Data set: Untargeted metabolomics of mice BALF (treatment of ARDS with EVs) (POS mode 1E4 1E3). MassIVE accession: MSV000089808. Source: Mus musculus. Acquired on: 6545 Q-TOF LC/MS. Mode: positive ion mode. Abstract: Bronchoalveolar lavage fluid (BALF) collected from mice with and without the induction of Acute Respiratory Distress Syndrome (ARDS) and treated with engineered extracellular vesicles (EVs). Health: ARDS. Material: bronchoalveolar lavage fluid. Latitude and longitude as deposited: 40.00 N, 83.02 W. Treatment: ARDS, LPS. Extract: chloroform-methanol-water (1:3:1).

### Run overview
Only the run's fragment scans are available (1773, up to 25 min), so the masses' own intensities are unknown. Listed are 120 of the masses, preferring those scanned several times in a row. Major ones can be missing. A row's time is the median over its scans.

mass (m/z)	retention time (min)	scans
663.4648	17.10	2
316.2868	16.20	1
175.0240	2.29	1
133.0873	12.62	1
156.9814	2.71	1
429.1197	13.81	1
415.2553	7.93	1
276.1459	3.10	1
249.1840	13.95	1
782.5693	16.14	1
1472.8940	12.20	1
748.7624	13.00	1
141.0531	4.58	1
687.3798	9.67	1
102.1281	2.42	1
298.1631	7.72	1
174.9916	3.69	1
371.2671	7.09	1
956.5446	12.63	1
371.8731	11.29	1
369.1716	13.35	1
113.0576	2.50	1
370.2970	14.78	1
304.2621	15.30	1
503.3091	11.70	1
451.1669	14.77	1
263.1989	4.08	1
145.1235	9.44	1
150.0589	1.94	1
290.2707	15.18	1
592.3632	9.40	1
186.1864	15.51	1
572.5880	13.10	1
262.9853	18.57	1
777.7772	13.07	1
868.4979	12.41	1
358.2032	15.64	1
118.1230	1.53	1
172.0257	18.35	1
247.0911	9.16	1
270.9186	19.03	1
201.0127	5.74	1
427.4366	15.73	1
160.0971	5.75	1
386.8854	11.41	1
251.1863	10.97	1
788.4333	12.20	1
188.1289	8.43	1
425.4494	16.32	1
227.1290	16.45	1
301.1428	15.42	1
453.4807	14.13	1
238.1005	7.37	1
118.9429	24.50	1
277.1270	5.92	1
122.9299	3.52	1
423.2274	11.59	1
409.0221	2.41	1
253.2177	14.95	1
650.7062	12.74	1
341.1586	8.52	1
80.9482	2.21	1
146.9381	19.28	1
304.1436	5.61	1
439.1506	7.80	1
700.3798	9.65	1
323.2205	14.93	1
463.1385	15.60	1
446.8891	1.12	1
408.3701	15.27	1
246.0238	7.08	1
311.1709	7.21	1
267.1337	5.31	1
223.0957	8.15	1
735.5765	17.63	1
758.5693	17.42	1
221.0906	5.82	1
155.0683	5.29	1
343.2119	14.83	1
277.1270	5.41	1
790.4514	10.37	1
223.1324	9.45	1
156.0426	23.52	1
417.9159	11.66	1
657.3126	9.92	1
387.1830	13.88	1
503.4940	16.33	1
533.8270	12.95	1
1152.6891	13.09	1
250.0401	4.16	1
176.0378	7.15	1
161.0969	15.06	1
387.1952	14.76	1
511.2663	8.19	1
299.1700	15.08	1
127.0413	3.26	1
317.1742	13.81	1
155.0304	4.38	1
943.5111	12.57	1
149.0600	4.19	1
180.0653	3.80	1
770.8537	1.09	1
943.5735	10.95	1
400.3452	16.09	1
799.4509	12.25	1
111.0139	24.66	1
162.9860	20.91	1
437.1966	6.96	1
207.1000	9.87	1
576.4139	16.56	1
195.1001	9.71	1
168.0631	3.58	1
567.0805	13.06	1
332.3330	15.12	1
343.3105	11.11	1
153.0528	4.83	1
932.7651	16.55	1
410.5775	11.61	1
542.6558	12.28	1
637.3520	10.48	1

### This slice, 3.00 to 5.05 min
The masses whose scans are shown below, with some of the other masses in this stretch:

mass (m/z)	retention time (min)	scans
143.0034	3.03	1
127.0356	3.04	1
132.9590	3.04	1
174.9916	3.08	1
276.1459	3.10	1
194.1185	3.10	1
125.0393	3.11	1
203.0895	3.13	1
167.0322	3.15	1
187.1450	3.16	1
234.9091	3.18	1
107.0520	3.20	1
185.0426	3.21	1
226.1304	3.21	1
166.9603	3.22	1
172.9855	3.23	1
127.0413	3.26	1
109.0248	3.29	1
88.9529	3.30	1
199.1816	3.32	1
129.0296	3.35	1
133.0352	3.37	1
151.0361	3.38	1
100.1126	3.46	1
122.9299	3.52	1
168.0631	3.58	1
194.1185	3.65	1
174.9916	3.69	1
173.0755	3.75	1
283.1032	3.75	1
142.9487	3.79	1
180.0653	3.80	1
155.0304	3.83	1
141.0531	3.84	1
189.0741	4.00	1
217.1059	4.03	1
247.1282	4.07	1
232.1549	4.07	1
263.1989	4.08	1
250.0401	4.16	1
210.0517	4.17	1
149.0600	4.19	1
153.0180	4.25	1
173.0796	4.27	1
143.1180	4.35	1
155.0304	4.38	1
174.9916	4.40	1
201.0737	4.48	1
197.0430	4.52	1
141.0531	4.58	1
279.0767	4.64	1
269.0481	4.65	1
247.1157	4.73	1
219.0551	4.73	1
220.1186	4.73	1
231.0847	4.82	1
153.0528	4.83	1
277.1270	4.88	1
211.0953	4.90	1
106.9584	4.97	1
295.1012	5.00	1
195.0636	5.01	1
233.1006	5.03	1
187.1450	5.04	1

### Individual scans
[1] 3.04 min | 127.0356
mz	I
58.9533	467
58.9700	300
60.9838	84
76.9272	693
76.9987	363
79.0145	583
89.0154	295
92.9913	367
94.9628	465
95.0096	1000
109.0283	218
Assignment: Reads as magnesium adduct ion (MgC3H7N2O2+). A better scan would help confirm this.

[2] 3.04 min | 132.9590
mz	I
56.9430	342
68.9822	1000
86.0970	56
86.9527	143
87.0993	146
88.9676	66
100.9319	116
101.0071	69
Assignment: Likely inorganic or metal-containing ion.

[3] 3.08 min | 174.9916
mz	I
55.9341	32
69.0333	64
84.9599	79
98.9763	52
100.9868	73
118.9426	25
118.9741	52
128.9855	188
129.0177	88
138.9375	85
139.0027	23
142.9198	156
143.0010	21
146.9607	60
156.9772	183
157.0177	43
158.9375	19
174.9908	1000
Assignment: Ion formula probably C5H4ClN2O3+.

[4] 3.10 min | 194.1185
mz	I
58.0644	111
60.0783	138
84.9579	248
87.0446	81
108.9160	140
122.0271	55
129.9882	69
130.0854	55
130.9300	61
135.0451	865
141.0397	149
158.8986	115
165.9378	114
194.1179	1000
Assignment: Ion C11H16NO2+, likely [M+H]+ of C11H15NO2; structure open.
Annotated peaks:
- 194.1179 C11H16NO2+ (precursor)
- 135.0451 C8H7O2+ (loss of C3H9N)
- 87.0446 C4H7O2+
- 58.0644 C3H8N+

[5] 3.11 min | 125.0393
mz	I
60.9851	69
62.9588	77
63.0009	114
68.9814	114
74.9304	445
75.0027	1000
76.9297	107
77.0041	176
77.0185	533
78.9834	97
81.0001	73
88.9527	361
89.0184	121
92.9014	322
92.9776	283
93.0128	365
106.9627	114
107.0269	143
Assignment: Reads as aluminium adduct ion (AlC2H10O4+). A better scan would help confirm this.

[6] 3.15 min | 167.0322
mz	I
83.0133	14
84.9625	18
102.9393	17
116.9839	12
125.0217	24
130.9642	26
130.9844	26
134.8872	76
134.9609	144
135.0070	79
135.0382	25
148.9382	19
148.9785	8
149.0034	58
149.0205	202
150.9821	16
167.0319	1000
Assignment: Mass differences fit H2O to 149.0205, C2H2O to 125.0217.

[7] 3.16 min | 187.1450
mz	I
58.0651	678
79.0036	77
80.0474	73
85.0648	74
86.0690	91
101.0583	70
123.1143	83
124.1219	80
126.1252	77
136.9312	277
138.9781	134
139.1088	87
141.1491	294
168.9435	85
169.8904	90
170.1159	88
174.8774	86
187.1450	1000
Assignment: Ion C9H19N2O2+, likely [M+H]+ of C9H18N2O2; structure open.

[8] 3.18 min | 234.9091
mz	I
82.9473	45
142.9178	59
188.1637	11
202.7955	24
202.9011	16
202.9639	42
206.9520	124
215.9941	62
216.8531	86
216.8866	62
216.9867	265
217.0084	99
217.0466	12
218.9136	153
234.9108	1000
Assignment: Likely inorganic or metal-containing ion.

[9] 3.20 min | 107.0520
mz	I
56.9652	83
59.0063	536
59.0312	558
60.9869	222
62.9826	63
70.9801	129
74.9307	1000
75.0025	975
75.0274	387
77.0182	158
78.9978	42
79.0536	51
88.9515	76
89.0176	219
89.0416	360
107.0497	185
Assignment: Mass differences fit H2O to 89.0416.

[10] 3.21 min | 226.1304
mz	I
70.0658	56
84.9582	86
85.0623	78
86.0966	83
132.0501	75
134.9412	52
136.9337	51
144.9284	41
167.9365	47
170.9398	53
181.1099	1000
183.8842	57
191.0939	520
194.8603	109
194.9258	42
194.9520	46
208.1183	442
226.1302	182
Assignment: Ion formula probably C9H16N5O2+. The call may need more than this one scan.
Annotated peaks:
- 226.1302 C9H16N5O2+ (precursor)
- 191.0939 C9H11N4O+ (loss of H2O + NH3)
- 181.1099 C8H13N4O+ (loss of CH3NO)
- 86.0966 C5H12N+
- 70.0658 C4H8N+

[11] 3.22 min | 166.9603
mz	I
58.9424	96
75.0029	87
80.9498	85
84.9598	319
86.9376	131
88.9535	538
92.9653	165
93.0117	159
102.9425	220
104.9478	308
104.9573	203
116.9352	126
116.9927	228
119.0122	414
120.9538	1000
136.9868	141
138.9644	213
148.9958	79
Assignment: Likely inorganic or metal-containing ion.

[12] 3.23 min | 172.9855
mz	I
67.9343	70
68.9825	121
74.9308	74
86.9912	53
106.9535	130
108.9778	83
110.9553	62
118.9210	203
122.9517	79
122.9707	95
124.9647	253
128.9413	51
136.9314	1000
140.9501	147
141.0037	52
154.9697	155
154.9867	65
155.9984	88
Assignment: Likely inorganic or metal-containing ion.

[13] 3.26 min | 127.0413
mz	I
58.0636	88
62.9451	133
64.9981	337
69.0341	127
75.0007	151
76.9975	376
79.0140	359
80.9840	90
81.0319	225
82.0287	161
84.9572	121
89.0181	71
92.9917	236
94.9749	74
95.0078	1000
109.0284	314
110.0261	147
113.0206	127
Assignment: Unassigned.

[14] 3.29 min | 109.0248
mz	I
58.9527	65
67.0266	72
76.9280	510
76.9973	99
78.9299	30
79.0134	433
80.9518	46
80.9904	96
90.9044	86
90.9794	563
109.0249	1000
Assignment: Mass differences fit CH2O to 79.0134, CH4O to 76.9973.

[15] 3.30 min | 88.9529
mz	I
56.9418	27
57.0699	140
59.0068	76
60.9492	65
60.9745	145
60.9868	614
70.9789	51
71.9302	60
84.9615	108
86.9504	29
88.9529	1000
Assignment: Likely inorganic or metal-containing ion.

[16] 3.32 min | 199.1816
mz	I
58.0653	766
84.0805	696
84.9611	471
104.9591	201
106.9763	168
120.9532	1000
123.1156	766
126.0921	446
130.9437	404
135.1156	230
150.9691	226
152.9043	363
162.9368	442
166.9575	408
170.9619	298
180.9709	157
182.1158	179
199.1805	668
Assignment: Ion formula probably C11H23N2O+. The call may need more than this one scan. Much of the strong signal is not assigned to this ion.

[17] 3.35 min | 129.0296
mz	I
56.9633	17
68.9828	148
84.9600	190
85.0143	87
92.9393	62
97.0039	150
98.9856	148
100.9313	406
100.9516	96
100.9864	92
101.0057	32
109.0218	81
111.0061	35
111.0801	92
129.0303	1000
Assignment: Likely inorganic or metal-containing ion.

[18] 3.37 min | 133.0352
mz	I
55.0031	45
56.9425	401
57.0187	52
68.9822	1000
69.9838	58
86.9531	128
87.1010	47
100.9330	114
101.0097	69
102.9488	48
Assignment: Reads as magnesium adduct ion (MgC3H9O4+).

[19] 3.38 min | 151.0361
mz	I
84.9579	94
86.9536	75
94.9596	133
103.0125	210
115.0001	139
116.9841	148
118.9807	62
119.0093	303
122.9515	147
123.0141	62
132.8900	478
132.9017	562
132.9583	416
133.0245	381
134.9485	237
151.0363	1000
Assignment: Mass differences fit H2O to 133.0245, CH4O to 119.0093.

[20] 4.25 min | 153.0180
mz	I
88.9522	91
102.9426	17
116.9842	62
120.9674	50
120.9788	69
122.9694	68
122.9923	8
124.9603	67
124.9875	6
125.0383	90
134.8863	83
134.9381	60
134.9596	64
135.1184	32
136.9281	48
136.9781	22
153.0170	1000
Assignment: Likely inorganic or metal-containing ion.

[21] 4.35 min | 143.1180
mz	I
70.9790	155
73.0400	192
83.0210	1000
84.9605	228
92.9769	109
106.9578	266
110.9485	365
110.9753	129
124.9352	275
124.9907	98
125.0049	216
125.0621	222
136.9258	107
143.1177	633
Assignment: Ion formula probably C7H15N2O+. A better scan would help confirm this.

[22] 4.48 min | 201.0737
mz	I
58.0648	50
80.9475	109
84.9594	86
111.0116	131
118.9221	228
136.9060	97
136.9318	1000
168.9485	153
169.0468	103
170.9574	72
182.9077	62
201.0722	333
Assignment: Likely inorganic or metal-containing ion.

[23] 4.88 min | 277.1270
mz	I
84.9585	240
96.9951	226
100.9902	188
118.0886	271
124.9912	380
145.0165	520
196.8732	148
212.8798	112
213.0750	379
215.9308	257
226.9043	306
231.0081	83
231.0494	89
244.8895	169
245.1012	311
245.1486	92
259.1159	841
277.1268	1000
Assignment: Mass differences fit H2O to 259.1159, CH4O to 245.1012.

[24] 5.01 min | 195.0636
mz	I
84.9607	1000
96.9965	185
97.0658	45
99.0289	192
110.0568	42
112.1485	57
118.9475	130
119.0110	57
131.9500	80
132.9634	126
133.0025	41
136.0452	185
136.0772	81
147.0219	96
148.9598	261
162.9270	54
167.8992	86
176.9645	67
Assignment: Ion formula probably C8H12NaO4+. Much of the strong signal is not assigned to this ion.

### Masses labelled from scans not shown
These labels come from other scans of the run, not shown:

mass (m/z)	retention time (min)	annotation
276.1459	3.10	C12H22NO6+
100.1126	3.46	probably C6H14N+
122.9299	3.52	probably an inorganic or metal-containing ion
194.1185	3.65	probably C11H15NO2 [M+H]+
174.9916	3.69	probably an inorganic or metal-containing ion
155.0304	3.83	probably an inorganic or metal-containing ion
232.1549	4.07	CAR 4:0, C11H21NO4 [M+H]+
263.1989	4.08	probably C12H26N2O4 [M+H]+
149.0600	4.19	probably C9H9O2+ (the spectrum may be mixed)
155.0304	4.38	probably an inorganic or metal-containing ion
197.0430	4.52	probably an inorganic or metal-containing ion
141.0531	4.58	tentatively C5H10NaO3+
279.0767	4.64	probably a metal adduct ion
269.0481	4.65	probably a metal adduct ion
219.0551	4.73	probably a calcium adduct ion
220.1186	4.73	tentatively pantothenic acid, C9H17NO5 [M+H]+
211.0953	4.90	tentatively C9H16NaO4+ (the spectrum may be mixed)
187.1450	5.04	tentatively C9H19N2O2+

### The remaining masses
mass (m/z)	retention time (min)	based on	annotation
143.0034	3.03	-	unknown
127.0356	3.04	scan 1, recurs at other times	probably a magnesium adduct ion (perhaps background, or a peak's tail)
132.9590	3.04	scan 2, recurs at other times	probably an inorganic or metal-containing ion (perhaps background, or a peak's tail)
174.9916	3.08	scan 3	tentatively C5H4ClN2O3+
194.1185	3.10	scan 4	probably C11H15NO2 [M+H]+
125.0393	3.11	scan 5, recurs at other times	probably an aluminium adduct ion (perhaps background, or a peak's tail)
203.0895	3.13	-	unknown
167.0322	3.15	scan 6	unknown
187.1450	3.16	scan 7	probably C9H18N2O2 [M+H]+
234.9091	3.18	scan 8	probably an inorganic or metal-containing ion
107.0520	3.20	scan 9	unknown
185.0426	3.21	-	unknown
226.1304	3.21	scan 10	tentatively C9H16N5O2+
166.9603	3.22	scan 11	probably an inorganic or metal-containing ion
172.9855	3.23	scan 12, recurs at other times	probably an inorganic or metal-containing ion (perhaps background, or a peak's tail)
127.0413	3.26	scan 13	unknown
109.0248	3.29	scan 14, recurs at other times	unknown (perhaps background, or a peak's tail)
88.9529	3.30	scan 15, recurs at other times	probably an inorganic or metal-containing ion (perhaps background, or a peak's tail)
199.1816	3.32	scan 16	tentatively C11H23N2O+ (the spectrum may be mixed)
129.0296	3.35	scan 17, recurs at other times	probably an inorganic or metal-containing ion (perhaps background, or a peak's tail)
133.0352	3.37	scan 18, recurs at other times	probably a magnesium adduct ion (perhaps background, or a peak's tail)
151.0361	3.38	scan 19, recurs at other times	unknown (perhaps background, or a peak's tail)
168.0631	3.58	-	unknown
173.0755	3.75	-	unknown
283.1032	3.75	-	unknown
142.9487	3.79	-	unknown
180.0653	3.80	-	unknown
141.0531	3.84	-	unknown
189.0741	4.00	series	likely a PEG-type polymer or detergent, in a series 44.026 Da apart in neutral mass
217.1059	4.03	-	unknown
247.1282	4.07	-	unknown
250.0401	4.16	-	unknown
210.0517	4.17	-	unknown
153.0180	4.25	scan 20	probably an inorganic or metal-containing ion
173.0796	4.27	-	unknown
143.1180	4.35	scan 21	tentatively C7H15N2O+
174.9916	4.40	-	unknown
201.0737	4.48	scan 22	probably an inorganic or metal-containing ion
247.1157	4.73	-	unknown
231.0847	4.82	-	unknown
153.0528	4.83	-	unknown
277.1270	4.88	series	likely a PEG-type polymer or detergent, in a series 44.026 Da apart in neutral mass
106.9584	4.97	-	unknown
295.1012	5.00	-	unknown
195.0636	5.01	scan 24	tentatively C8H12NaO4+ (the spectrum may be mixed)
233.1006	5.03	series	likely a PEG-type polymer or detergent, in a series 44.026 Da apart in neutral mass